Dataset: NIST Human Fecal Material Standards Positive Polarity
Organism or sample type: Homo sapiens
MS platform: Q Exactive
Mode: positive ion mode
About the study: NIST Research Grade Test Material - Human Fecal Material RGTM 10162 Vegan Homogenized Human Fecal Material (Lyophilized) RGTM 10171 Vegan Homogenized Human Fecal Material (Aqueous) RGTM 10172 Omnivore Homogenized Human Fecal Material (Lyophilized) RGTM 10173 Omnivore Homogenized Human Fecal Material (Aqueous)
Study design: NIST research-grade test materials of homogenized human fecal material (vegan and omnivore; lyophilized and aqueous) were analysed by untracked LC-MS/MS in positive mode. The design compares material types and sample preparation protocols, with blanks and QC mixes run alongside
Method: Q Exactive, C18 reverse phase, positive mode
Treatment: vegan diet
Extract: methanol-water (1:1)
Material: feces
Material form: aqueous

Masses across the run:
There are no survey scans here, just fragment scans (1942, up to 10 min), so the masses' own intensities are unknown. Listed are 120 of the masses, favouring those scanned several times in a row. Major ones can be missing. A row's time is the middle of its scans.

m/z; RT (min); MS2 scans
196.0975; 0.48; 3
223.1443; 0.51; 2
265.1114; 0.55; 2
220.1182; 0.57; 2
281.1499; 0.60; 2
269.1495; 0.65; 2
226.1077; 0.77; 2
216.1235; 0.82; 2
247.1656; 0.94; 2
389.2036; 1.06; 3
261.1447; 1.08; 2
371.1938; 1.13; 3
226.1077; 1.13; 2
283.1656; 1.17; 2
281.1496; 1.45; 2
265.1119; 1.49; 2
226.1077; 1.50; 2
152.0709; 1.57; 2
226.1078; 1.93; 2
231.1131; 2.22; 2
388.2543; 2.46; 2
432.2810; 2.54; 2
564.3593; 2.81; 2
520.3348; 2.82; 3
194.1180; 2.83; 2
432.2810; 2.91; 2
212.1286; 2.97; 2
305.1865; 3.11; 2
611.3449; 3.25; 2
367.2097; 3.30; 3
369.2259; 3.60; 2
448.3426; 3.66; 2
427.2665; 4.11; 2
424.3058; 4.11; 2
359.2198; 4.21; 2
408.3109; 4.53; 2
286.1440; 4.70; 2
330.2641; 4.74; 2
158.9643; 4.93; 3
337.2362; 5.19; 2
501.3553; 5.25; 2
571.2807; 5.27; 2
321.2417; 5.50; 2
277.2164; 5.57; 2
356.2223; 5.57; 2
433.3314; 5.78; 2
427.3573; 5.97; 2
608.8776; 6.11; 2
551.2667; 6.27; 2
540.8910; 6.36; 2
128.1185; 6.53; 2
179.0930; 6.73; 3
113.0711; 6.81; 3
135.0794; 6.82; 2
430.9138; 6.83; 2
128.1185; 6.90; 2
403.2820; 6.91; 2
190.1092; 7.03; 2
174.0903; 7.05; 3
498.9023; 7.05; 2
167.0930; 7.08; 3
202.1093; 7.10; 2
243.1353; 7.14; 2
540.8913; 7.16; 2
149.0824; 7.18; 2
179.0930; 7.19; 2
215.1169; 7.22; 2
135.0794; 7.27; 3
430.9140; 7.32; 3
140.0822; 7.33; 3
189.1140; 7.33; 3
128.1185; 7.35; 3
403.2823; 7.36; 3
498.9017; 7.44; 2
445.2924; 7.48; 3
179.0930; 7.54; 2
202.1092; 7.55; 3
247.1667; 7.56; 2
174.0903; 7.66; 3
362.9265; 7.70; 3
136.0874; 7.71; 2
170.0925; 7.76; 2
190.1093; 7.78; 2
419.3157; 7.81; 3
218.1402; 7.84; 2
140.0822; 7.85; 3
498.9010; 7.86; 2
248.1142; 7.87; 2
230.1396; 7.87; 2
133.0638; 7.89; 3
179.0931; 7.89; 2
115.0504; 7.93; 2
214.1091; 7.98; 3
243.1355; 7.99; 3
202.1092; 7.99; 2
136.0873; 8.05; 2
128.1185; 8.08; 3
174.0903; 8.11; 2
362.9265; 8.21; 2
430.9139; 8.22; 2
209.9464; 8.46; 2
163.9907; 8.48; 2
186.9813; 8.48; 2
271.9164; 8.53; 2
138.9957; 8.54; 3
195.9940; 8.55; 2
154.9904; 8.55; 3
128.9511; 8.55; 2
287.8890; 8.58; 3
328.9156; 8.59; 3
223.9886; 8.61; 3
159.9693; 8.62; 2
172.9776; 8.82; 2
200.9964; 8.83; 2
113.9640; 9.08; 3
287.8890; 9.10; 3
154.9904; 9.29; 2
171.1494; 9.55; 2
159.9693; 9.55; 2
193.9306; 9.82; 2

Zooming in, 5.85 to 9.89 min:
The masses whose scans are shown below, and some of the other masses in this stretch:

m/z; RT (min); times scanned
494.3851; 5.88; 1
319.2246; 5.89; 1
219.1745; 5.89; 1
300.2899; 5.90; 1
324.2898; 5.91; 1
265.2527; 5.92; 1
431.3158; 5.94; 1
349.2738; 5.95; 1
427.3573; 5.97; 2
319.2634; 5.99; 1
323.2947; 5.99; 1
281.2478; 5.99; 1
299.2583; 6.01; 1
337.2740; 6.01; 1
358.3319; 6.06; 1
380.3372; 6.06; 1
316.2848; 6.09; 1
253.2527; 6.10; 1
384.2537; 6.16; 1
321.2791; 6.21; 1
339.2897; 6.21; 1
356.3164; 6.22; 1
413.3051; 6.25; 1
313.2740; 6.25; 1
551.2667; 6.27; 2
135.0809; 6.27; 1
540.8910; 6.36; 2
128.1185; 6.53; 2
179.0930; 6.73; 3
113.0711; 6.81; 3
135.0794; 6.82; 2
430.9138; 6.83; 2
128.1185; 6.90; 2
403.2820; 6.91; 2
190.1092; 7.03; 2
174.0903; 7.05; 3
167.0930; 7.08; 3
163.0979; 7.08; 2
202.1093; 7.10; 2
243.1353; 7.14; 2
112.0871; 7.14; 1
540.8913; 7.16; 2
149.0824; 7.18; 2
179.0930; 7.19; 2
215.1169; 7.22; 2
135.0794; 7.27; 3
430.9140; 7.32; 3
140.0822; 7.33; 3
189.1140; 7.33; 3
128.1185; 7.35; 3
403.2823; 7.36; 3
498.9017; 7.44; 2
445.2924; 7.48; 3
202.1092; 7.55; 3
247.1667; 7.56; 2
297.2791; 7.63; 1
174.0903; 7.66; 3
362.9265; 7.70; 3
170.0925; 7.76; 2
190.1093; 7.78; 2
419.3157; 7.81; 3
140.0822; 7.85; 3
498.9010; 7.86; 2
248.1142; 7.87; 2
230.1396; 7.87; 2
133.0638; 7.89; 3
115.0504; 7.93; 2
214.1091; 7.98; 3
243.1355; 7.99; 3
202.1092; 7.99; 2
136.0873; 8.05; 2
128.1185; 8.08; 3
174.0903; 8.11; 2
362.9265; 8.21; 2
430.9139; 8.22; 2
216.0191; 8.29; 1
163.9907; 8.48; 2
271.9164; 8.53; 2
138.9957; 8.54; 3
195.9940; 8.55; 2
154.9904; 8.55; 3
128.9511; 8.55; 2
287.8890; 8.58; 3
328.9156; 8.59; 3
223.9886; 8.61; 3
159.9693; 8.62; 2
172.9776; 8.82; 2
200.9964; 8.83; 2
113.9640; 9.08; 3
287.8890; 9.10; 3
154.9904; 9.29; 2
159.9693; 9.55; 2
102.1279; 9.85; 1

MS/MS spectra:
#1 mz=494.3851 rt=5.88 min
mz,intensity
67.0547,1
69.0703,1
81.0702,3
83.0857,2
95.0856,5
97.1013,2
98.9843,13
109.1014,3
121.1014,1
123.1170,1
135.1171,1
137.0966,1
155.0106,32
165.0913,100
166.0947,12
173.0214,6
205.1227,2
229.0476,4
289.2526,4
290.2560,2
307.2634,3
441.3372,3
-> Likely formula C29H48O5 ([M+NH4]+, ion C29H52NO5+). Class: Prenol lipids.
Peak formulas, by exact mass:
  165.0913: C10H13O2+
  95.0856: C7H11+
Structure candidates for C29H48O5 [M+NH4]+, most likely first:
  Cc1c(C)c2c(c(C)c1O)CCC(C)(CCCC(C)CCCC(C)(O)CCCC(C)C(=O)O)O2 (in silico) 15%
  not listed 85%

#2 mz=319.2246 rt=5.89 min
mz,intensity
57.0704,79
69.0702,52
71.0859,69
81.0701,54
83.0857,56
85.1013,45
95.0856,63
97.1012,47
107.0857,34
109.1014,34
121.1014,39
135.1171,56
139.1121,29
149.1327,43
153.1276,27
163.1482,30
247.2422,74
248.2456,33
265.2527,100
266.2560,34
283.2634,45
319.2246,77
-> Best ion formula, uncertain: C18H32NaO3+.
Peak formulas, by exact mass:
  319.2246: C18H32NaO3+ precursor
  163.1482: C12H19+
  153.1276: C10H17O+
  149.1327: C11H17+
  139.1121: C9H15O+
  135.1171: C10H15+
  121.1014: C9H13+
  109.1014: C8H13+
  107.0857: C8H11+
  97.1012: C7H13+
  95.0856: C7H11+
  85.1013: C6H13+
  83.0857: C6H11+
  81.0701: C6H9+
  71.0859: C5H11+
  69.0702: C5H9+
  57.0704: C4H9+

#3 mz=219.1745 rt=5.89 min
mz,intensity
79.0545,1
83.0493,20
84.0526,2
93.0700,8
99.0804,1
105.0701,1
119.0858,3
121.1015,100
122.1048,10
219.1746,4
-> Composition C15H23O+; not identified further.
Peak formulas, by exact mass:
  219.1746: C15H23O+ precursor
  121.1015: C9H13+
  93.0700: C7H9+
  83.0493: C5H7O+

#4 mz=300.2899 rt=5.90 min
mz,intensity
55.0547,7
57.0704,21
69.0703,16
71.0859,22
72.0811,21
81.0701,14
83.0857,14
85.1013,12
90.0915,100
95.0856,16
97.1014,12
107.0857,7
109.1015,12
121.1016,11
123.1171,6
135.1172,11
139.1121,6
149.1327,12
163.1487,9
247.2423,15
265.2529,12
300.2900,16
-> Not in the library, but it fragments like FA 18:1 offset by +17.0265 = +H3N. (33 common, 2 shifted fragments) Ion formula C18H38NO2+. The formula is firmer than the structure.
Peak formulas, by exact mass:
  300.2900: C18H38NO2+ precursor
  265.2529: C18H33O+
  247.2423: C18H31+
  163.1487: C12H19+
  149.1327: C11H17+
  139.1121: C9H15O+
  135.1172: C10H15+
  123.1171: C9H15+
  121.1016: C9H13+
  109.1015: C8H13+
  107.0857: C8H11+
  97.1014: C7H13+
  95.0856: C7H11+
  90.0915: C4H12NO+
  85.1013: C6H13+
  83.0857: C6H11+
  81.0701: C6H9+
  72.0811: C4H10N+
  71.0859: C5H11+
  69.0703: C5H9+
  57.0704: C4H9+
  55.0547: C4H7+

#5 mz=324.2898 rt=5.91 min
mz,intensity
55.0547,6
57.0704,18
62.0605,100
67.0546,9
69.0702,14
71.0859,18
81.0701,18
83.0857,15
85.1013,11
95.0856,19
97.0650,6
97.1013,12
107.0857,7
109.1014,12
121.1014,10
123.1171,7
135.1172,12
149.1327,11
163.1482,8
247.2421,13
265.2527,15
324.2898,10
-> Level 3: NAE 18:2 | C20H37NO2 | [M+H]+.
Peak formulas, by exact mass:
  324.2898: C20H38NO2+ precursor
  265.2527: C18H33O+
  247.2421: C18H31+
  163.1482: C12H19+
  149.1327: C11H17+
  135.1172: C10H15+
  123.1171: C9H15+
  121.1014: C9H13+
  109.1014: C8H13+
  107.0857: C8H11+
  97.1013: C7H13+
  97.0650: C6H9O+
  95.0856: C7H11+
  85.1013: C6H13+
  83.0857: C6H11+
  81.0701: C6H9+
  71.0859: C5H11+
  69.0702: C5H9+
  67.0546: C5H7+
  62.0605: C2H8NO+
  57.0704: C4H9+
  55.0547: C4H7+

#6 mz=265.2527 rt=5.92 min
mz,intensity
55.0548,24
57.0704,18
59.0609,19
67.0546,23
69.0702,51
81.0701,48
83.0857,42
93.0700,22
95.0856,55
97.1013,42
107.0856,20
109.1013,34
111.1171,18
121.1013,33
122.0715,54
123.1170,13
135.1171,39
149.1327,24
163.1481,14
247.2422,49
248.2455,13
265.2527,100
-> Composition C18H33O+; not identified further. Class: Fatty Acyls.
Peak formulas, by exact mass:
  265.2527: C18H33O+ precursor
  247.2422: C18H31+
  163.1481: C12H19+
  149.1327: C11H17+
  135.1171: C10H15+
  123.1170: C9H15+
  121.1013: C9H13+
  111.1171: C8H15+
  109.1013: C8H13+
  107.0856: C8H11+
  97.1013: C7H13+
  95.0856: C7H11+
  93.0700: C7H9+
  83.0857: C6H11+
  81.0701: C6H9+
  69.0702: C5H9+
  67.0546: C5H7+
  57.0704: C4H9+
  55.0548: C4H7+

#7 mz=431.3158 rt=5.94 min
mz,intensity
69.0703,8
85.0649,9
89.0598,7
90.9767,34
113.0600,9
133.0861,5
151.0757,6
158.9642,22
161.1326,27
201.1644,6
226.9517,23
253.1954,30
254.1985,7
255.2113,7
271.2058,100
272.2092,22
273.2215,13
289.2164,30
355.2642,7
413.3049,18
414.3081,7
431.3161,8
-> Likely formula C27H42O4 ([M+H]+, ion C27H43O4+). Class: Steroids and steroid derivatives.
Peak formulas, by exact mass:
  431.3161: C27H43O4+ precursor
  413.3049: C27H41O3+
  355.2642: C24H35O2+
  289.2164: C19H29O2+
  273.2215: C19H29O+
  271.2058: C19H27O+
  255.2113: C19H27+
  253.1954: C19H25+
  201.1644: C15H21+
  161.1326: C12H17+
  151.0757: C9H11O2+
  113.0600: C6H9O2+
  85.0649: C5H9O+
  69.0703: C5H9+

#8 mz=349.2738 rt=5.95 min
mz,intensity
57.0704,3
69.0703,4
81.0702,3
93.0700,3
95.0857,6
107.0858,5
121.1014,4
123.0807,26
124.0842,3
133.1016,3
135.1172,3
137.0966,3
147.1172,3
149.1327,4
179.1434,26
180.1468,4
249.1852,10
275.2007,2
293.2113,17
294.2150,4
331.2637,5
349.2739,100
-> Composition C22H37O3+; not identified further.
Peak formulas, by exact mass:
  349.2739: C22H37O3+ precursor
  331.2637: C22H35O2+
  293.2113: C18H29O3+
  275.2007: C18H27O2+
  249.1852: C16H25O2+
  179.1434: C12H19O+
  149.1327: C11H17+
  147.1172: C11H15+
  137.0966: C9H13O+
  135.1172: C10H15+
  133.1016: C10H13+
  123.0807: C8H11O+
  121.1014: C9H13+
  107.0858: C8H11+
  95.0857: C7H11+
  93.0700: C7H9+
  81.0702: C6H9+
  69.0703: C5H9+
  57.0704: C4H9+

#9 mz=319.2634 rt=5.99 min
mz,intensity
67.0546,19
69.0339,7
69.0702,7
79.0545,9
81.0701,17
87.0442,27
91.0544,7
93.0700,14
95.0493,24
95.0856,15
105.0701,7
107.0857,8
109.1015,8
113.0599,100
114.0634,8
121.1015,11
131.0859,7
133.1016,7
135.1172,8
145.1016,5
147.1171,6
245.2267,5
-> Composition C21H35O2+; not identified further.
Peak formulas, by exact mass:
  245.2267: C18H29+
  147.1171: C11H15+
  145.1016: C11H13+
  135.1172: C10H15+
  133.1016: C10H13+
  131.0859: C10H11+
  121.1015: C9H13+
  113.0599: C6H9O2+
  109.1015: C8H13+
  107.0857: C8H11+
  105.0701: C8H9+
  95.0856: C7H11+
  95.0493: C6H7O+
  93.0700: C7H9+
  91.0544: C7H7+
  87.0442: C4H7O2+
  81.0701: C6H9+
  79.0545: C6H7+
  69.0702: C5H9+
  69.0339: C4H5O+
  67.0546: C5H7+

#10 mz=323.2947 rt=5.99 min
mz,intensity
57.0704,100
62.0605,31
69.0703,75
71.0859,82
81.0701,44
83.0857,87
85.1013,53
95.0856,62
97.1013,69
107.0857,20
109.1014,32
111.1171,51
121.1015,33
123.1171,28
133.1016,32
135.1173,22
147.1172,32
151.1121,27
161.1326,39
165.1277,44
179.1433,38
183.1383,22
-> Composition C21H39O2+; not identified further. Class: Fatty Acyls.
Peak formulas, by exact mass:
  183.1383: C11H19O2+
  179.1433: C12H19O+
  165.1277: C11H17O+
  161.1326: C12H17+
  151.1121: C10H15O+
  147.1172: C11H15+
  135.1173: C10H15+
  133.1016: C10H13+
  123.1171: C9H15+
  121.1015: C9H13+
  111.1171: C8H15+
  109.1014: C8H13+
  107.0857: C8H11+
  97.1013: C7H13+
  95.0856: C7H11+
  85.1013: C6H13+
  83.0857: C6H11+
  81.0701: C6H9+
  71.0859: C5H11+
  69.0703: C5H9+
  57.0704: C4H9+

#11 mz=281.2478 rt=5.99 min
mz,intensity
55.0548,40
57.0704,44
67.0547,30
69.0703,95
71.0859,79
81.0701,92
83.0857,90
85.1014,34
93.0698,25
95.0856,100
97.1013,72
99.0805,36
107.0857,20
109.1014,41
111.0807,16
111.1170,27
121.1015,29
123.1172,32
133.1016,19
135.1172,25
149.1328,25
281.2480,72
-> Composition C18H33O2+; not identified further. Class: Fatty Acyls.
Peak formulas, by exact mass:
  281.2480: C18H33O2+ precursor
  149.1328: C11H17+
  135.1172: C10H15+
  133.1016: C10H13+
  123.1172: C9H15+
  121.1015: C9H13+
  111.1170: C8H15+
  111.0807: C7H11O+
  109.1014: C8H13+
  107.0857: C8H11+
  99.0805: C6H11O+
  97.1013: C7H13+
  95.0856: C7H11+
  93.0698: C7H9+
  85.1014: C6H13+
  83.0857: C6H11+
  81.0701: C6H9+
  71.0859: C5H11+
  69.0703: C5H9+
  67.0547: C5H7+
  57.0704: C4H9+
  55.0548: C4H7+

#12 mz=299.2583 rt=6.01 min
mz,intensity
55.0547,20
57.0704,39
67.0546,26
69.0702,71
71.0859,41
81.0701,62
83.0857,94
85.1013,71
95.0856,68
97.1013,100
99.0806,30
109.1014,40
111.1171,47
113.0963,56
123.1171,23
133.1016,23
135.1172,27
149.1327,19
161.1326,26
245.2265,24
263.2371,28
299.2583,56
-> Composition C18H35O3+; not identified further.
Peak formulas, by exact mass:
  299.2583: C18H35O3+ precursor
  263.2371: C18H31O+
  245.2265: C18H29+
  161.1326: C12H17+
  149.1327: C11H17+
  135.1172: C10H15+
  133.1016: C10H13+
  123.1171: C9H15+
  113.0963: C7H13O+
  111.1171: C8H15+
  109.1014: C8H13+
  99.0806: C6H11O+
  97.1013: C7H13+
  95.0856: C7H11+
  85.1013: C6H13+
  83.0857: C6H11+
  81.0701: C6H9+
  71.0859: C5H11+
  69.0702: C5H9+
  67.0546: C5H7+
  57.0704: C4H9+
  55.0547: C4H7+

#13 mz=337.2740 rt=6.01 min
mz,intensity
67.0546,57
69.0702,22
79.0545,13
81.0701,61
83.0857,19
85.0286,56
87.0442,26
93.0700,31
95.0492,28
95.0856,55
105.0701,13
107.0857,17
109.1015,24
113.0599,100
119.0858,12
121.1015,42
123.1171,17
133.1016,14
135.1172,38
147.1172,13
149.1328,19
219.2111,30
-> Composition C21H37O3+; not identified further.
Peak formulas, by exact mass:
  219.2111: C16H27+
  149.1328: C11H17+
  147.1172: C11H15+
  135.1172: C10H15+
  133.1016: C10H13+
  123.1171: C9H15+
  121.1015: C9H13+
  119.0858: C9H11+
  113.0599: C6H9O2+
  109.1015: C8H13+
  107.0857: C8H11+
  105.0701: C8H9+
  95.0856: C7H11+
  95.0492: C6H7O+
  93.0700: C7H9+
  87.0442: C4H7O2+
  85.0286: C4H5O2+
  83.0857: C6H11+
  81.0701: C6H9+
  79.0545: C6H7+
  69.0702: C5H9+
  67.0546: C5H7+

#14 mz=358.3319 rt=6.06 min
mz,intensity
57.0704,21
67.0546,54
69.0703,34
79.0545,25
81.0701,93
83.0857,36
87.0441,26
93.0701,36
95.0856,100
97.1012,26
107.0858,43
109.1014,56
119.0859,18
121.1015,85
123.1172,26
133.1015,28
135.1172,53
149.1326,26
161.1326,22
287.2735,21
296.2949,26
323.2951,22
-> Composition C21H44NO3+; not identified further.
Peak formulas, by exact mass:
  323.2951: C21H39O2+
  296.2949: C19H38NO+
  287.2735: C21H35+
  161.1326: C12H17+
  149.1326: C11H17+
  135.1172: C10H15+
  133.1015: C10H13+
  123.1172: C9H15+
  121.1015: C9H13+
  119.0859: C9H11+
  109.1014: C8H13+
  107.0858: C8H11+
  97.1012: C7H13+
  95.0856: C7H11+
  93.0701: C7H9+
  87.0441: C4H7O2+
  83.0857: C6H11+
  81.0701: C6H9+
  79.0545: C6H7+
  69.0703: C5H9+
  67.0546: C5H7+
  57.0704: C4H9+

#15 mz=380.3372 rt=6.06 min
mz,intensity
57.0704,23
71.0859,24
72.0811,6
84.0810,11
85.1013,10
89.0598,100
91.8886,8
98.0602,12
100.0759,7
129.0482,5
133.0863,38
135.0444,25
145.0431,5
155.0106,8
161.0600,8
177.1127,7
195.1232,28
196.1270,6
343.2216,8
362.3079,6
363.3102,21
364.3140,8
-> Likely 3,6,9,12-Tetraoxatetracosan-1-ol, CCCCCCCCCCCCOCCOCCOCCOCCO or a close isomer (C20H42O5, [M+NH4]+).
Peak formulas, by exact mass:
  363.3102: C20H43O5+
  195.1232: C8H19O5+
  85.1013: C6H13+
  71.0859: C5H11+
  57.0704: C4H9+

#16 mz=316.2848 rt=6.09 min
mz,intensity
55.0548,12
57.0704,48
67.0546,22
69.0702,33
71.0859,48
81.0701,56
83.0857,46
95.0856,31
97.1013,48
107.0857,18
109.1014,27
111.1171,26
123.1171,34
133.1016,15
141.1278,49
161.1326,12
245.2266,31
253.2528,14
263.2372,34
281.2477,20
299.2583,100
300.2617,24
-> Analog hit: Neodihydroprotolichesterinic acid | CC1C(=O)OC(CCCCCCCCCC(C)(C)C)C1C(=O)O | [M+NH4]+ | delta -27.9949 | -CO. (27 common, 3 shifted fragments) So [M+NH4]+ of C18H34O3. The formula is firmer than the structure.
Peak formulas, by exact mass:
  299.2583: C18H35O3+
  281.2477: C18H33O2+
  263.2372: C18H31O+
  253.2528: C17H33O+
  245.2266: C18H29+
  161.1326: C12H17+
  133.1016: C10H13+
  123.1171: C9H15+
  111.1171: C8H15+
  109.1014: C8H13+
  107.0857: C8H11+
  97.1013: C7H13+
  95.0856: C7H11+
  83.0857: C6H11+
  81.0701: C6H9+
  71.0859: C5H11+
  69.0702: C5H9+
  67.0546: C5H7+
  57.0704: C4H9+
  55.0548: C4H7+

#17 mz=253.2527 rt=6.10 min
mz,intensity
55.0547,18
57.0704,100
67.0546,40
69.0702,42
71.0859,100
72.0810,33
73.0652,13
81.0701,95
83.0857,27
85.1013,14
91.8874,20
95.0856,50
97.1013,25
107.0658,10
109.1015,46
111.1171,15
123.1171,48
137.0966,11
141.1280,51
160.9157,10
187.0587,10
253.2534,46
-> Composition C17H33O+; not identified further. Class: Fatty Acyls.
Peak formulas, by exact mass:
  253.2534: C17H33O+ precursor
  141.1280: C9H17O+
  123.1171: C9H15+
  111.1171: C8H15+
  109.1015: C8H13+
  97.1013: C7H13+
  95.0856: C7H11+
  85.1013: C6H13+
  83.0857: C6H11+
  81.0701: C6H9+
  73.0652: C4H9O+
  71.0859: C5H11+
  69.0702: C5H9+
  67.0546: C5H7+
  57.0704: C4H9+
  55.0547: C4H7+

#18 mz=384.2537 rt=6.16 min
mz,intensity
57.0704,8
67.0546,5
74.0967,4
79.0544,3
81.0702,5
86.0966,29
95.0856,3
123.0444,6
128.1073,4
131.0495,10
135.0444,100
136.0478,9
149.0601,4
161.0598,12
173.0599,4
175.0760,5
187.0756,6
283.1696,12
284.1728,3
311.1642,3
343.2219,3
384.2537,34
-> Putatively guineensine (C24H33NO3, [M+H]+): CC(C)CNC(=O)C=CC=CCCCCCCC=Cc1ccc2c(c1)OCO2 Chain, branch and double-bond positions are not determined.
Peak formulas, by exact mass:
  384.2537: C24H34NO3+ precursor
  311.1642: C20H23O3+
  283.1696: C19H23O2+
  187.0756: C12H11O2+
  175.0760: C11H11O2+
  173.0599: C11H9O2+
  161.0598: C10H9O2+
  149.0601: C9H9O2+
  135.0444: C8H7O2+
  131.0495: C9H7O+
  128.1073: C7H14NO+
  123.0444: C7H7O2+
  95.0856: C7H11+
  86.0966: C5H12N+
  81.0702: C6H9+
  74.0967: C4H12N+
  67.0546: C5H7+
  57.0704: C4H9+

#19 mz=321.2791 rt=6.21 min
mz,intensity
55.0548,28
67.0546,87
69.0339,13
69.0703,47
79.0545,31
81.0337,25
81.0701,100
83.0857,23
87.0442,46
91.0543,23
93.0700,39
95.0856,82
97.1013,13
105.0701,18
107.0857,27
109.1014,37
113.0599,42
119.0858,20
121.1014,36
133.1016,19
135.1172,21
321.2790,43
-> Composition C21H37O2+; not identified further.
Peak formulas, by exact mass:
  321.2790: C21H37O2+ precursor
  135.1172: C10H15+
  133.1016: C10H13+
  121.1014: C9H13+
  119.0858: C9H11+
  113.0599: C6H9O2+
  109.1014: C8H13+
  107.0857: C8H11+
  105.0701: C8H9+
  97.1013: C7H13+
  95.0856: C7H11+
  93.0700: C7H9+
  91.0543: C7H7+
  87.0442: C4H7O2+
  83.0857: C6H11+
  81.0701: C6H9+
  81.0337: C5H5O+
  79.0545: C6H7+
  69.0703: C5H9+
  69.0339: C4H5O+
  67.0546: C5H7+
  55.0548: C4H7+

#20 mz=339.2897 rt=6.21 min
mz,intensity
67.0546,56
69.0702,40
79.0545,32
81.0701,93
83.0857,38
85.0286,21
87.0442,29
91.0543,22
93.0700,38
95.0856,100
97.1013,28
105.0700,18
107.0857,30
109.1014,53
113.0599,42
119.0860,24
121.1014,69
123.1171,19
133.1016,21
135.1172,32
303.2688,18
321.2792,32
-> Composition C21H39O3+; not identified further.
Peak formulas, by exact mass:
  321.2792: C21H37O2+
  303.2688: C21H35O+
  135.1172: C10H15+
  133.1016: C10H13+
  123.1171: C9H15+
  121.1014: C9H13+
  119.0860: C9H11+
  113.0599: C6H9O2+
  109.1014: C8H13+
  107.0857: C8H11+
  105.0700: C8H9+
  97.1013: C7H13+
  95.0856: C7H11+
  93.0700: C7H9+
  91.0543: C7H7+
  87.0442: C4H7O2+
  85.0286: C4H5O2+
  83.0857: C6H11+
  81.0701: C6H9+
  79.0545: C6H7+
  69.0702: C5H9+
  67.0546: C5H7+

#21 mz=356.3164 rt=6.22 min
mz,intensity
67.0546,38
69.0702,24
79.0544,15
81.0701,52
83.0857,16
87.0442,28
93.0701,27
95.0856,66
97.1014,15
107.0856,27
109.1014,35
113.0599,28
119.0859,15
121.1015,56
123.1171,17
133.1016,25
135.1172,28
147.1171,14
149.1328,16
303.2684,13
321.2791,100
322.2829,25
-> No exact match. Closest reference: MG 18:2 ([M+NH4]+ 372.3108), shifted by -15.9949 (-O). (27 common, 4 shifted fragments) Formula C21H38O3, [M+NH4]+. Treat the relationship as a lead only.
Peak formulas, by exact mass:
  321.2791: C21H37O2+
  149.1328: C11H17+
  147.1171: C11H15+
  135.1172: C10H15+
  133.1016: C10H13+
  123.1171: C9H15+
  121.1015: C9H13+
  119.0859: C9H11+
  109.1014: C8H13+
  107.0856: C8H11+
  97.1014: C7H13+
  95.0856: C7H11+
  93.0701: C7H9+
  83.0857: C6H11+
  81.0701: C6H9+
  79.0544: C6H7+
  69.0702: C5H9+
  67.0546: C5H7+

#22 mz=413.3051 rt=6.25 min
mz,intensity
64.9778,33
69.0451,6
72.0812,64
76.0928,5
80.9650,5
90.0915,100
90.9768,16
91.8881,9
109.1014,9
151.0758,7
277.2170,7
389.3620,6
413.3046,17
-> Small ions: 151.0758 C9H11O2+, 109.1014 C8H13+, 90.0915 C4H12NO+, 72.0812 C4H10N+, 69.0451 C3H5N2+.

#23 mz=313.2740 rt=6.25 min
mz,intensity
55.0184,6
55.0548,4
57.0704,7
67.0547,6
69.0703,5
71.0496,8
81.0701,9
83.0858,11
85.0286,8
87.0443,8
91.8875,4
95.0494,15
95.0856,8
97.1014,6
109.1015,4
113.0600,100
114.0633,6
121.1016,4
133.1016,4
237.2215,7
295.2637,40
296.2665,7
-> Composition C19H37O3+; not identified further.
Peak formulas, by exact mass:
  295.2637: C19H35O2+
  237.2215: C16H29O+
  133.1016: C10H13+
  121.1016: C9H13+
  113.0600: C6H9O2+
  109.1015: C8H13+
  97.1014: C7H13+
  95.0856: C7H11+
  95.0494: C6H7O+
  87.0443: C4H7O2+
  85.0286: C4H5O2+
  83.0858: C6H11+
  81.0701: C6H9+
  71.0496: C4H7O+
  69.0703: C5H9+
  67.0547: C5H7+
  57.0704: C4H9+
  55.0184: C3H3O+

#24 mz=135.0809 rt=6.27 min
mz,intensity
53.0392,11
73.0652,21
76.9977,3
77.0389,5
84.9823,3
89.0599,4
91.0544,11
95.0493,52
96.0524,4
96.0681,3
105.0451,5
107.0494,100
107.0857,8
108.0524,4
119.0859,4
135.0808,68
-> Composition C9H11O+; not identified further.
Peak formulas, by exact mass:
  135.0808: C9H11O+ precursor
  107.0857: C8H11+
  107.0494: C7H7O+
  95.0493: C6H7O+
  91.0544: C7H7+
  77.0389: C6H5+
  53.0392: C4H5+

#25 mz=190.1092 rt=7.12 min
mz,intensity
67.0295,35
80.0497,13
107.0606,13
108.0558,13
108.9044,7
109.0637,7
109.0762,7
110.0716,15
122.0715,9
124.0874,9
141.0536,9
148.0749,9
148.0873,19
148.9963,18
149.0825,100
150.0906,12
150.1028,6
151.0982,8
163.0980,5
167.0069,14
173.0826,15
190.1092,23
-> Composition C9H12N5+; not identified further.
Peak formulas, by exact mass:
  190.1092: C9H12N5+ precursor
  173.0826: C9H9N4+
  163.0980: C8H11N4+
  151.0982: C7H11N4+
  150.1028: C8H12N3+
  150.0906: C7H10N4+•
  149.0825: C7H9N4+
  148.0873: C8H10N3+
  124.0874: C6H10N3+
  122.0715: C6H8N3+
  110.0716: C5H8N3+
  109.0762: C6H9N2+
  108.0558: C5H6N3+
  107.0606: C6H7N2+
  80.0497: C5H6N+
  67.0295: C3H3N2+

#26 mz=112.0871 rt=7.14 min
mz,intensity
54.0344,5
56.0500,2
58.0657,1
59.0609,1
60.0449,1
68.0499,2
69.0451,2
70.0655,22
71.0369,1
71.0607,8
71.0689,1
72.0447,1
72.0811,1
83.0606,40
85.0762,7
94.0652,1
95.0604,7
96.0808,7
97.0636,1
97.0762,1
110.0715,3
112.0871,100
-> Composition C5H10N3+; not identified further.
Peak formulas, by exact mass:
  112.0871: C5H10N3+ precursor
  95.0604: C5H7N2+
  85.0762: C4H9N2+
  83.0606: C4H7N2+
  71.0607: C3H7N2+
  70.0655: C4H8N+
  69.0451: C3H5N2+
  68.0499: C4H6N+
  54.0344: C3H4N+

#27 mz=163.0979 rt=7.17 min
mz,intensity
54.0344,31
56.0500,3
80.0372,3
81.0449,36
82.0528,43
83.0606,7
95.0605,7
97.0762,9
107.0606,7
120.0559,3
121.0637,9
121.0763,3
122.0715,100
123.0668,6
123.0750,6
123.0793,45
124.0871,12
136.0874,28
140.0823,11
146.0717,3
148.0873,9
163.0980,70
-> Composition C8H11N4+; not identified further.
Peak formulas, by exact mass:
  163.0980: C8H11N4+ precursor
  136.0874: C7H10N3+
  124.0871: C6H10N3+
  123.0793: C6H9N3+•
  123.0668: C5H7N4+
  122.0715: C6H8N3+
  107.0606: C6H7N2+
  97.0762: C5H9N2+
  95.0605: C5H7N2+
  83.0606: C4H7N2+
  81.0449: C4H5N2+
  54.0344: C3H4N+

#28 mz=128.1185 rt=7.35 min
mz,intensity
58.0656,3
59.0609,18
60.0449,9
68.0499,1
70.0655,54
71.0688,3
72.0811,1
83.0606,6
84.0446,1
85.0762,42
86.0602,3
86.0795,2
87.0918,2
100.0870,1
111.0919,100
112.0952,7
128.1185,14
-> Composition C6H14N3+; not identified further.
Peak formulas, by exact mass:
  128.1185: C6H14N3+ precursor
  111.0919: C6H11N2+
  85.0762: C4H9N2+
  83.0606: C4H7N2+
  70.0655: C4H8N+
  59.0609: C2H7N2+
Structure candidates for C6H13N3 [M+H]+, most likely first:
  2-(2-methyl-4,5-dihydroimidazol-1-yl)ethanamine, CC1=NCCN1CCN 10%
  not listed 90%

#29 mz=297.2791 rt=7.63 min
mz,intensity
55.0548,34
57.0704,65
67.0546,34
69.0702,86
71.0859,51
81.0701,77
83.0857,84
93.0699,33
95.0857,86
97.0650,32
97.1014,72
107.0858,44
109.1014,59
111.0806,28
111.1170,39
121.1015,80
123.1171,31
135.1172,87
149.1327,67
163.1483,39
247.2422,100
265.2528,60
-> A weak lead: FA 18:1 methyl ester, C19H36O2, [M+H]+.
Peak formulas, by exact mass:
  265.2528: C18H33O+
  247.2422: C18H31+
  163.1483: C12H19+
  149.1327: C11H17+
  135.1172: C10H15+
  123.1171: C9H15+
  121.1015: C9H13+
  111.1170: C8H15+
  111.0806: C7H11O+
  109.1014: C8H13+
  107.0858: C8H11+
  97.1014: C7H13+
  97.0650: C6H9O+
  95.0857: C7H11+
  93.0699: C7H9+
  83.0857: C6H11+
  81.0701: C6H9+
  71.0859: C5H11+
  69.0702: C5H9+
  67.0546: C5H7+
  57.0704: C4H9+
  55.0548: C4H7+

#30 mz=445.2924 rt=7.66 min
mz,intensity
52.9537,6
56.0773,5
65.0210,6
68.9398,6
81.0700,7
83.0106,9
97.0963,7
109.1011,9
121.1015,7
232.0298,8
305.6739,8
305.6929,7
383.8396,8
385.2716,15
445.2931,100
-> Best ion formula, uncertain: C25H42NaO5+.

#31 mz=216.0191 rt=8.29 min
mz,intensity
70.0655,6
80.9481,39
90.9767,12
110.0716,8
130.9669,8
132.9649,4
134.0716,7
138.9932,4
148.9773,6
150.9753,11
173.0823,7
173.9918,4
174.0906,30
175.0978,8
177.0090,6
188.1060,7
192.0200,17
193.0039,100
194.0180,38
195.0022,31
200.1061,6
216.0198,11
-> No annotation.

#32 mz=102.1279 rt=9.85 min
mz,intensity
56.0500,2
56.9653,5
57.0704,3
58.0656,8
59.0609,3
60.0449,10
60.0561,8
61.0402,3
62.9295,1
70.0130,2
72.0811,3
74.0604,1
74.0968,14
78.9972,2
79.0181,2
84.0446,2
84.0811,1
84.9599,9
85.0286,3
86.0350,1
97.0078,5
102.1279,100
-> Likely formula C6H15N ([M+H]+, ion C6H16N+).

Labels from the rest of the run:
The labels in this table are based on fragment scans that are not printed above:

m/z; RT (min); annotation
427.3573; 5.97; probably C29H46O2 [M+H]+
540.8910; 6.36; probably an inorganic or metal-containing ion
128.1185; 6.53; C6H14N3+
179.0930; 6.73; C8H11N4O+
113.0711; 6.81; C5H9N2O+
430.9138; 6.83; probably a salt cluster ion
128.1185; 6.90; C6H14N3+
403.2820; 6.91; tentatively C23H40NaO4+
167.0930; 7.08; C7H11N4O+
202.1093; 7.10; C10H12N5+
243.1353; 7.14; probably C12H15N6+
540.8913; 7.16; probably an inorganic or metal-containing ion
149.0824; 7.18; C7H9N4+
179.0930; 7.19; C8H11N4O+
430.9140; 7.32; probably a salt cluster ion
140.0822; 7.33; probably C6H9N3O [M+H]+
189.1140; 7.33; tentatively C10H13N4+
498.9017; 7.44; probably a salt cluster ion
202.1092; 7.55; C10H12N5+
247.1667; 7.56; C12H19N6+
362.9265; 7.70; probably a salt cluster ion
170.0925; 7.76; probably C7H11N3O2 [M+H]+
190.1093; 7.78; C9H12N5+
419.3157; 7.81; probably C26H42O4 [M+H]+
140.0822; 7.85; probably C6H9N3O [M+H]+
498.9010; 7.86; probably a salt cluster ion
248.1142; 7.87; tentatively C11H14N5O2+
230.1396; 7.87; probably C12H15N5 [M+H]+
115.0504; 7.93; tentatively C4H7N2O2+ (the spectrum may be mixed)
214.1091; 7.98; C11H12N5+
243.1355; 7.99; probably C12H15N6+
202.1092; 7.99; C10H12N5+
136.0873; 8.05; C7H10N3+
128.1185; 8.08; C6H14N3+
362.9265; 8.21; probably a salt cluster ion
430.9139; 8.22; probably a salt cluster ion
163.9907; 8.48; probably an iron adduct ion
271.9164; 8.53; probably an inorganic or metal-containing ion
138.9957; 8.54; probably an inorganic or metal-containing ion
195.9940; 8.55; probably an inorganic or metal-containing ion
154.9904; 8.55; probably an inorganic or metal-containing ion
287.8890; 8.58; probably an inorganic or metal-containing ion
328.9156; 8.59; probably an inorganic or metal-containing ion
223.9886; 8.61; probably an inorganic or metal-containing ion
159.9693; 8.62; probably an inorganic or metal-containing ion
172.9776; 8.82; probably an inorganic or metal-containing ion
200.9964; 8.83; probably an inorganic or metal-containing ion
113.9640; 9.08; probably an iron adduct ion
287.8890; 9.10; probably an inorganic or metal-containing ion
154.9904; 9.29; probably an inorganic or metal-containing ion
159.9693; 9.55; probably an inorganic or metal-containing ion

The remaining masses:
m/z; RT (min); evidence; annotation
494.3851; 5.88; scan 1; probably C29H48O5 [M+NH4]+
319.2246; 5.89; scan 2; tentatively C18H32NaO3+
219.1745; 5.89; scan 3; C15H23O+
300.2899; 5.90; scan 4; C18H38NO2+
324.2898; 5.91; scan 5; NAE 18:2, C20H37NO2 [M+H]+
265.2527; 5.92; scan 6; C18H33O+
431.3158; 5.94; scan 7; probably C27H42O4 [M+H]+
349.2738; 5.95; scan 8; C22H37O3+
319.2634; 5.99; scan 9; C21H35O2+
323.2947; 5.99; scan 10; C21H39O2+
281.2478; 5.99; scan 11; C18H33O2+
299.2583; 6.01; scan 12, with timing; probably [M+H]+ of the molecule that gives 316.2848 (C18H34O3)
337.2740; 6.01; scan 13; C21H37O3+
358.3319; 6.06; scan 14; C21H44NO3+
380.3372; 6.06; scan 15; likely 3,6,9,12-Tetraoxatetracosan-1-ol or an isomer, C20H42O5 [M+NH4]+, usually a lab contaminant
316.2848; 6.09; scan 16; probably C18H34O3 [M+NH4]+
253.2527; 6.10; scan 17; C17H33O+
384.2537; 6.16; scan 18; putatively guineensine or an isomer, C24H33NO3 [M+H]+
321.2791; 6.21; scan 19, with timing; probably [M+H-H2O]+ of the molecule that gives 356.3164 (C21H38O3)
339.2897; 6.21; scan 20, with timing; probably [M+H]+ of the molecule that gives 356.3164 (C21H38O3)
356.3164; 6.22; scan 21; probably C21H38O3 [M+NH4]+
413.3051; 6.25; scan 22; no label
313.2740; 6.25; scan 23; C19H37O3+
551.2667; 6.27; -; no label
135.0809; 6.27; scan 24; C9H11O+
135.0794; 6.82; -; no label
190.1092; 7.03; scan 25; C9H12N5+
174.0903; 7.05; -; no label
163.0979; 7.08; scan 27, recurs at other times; C8H11N4+ (perhaps background, or a peak's tail)
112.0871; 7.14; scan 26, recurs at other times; C5H10N3+ (perhaps background, or a peak's tail)
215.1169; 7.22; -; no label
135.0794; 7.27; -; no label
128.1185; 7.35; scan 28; C6H14N3+
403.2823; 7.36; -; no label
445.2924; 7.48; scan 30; tentatively C25H42NaO5+
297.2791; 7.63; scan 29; tentatively FA 18:1 methyl ester, C19H36O2 [M+H]+
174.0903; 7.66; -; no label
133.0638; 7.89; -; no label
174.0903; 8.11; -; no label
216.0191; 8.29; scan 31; no label
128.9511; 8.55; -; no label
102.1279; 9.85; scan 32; probably C6H15N [M+H]+

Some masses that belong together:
- At 6.09 min, 2 masses probably come from one molecule, C18H34O3: 316.2848 [M+NH4]+ and 299.2583 [M+H]+.
- At 6.22 min, 3 masses probably come from one molecule, C21H38O3: 356.3164 [M+NH4]+, 339.2897 [M+H]+ and 321.2791 [M+H-H2O]+.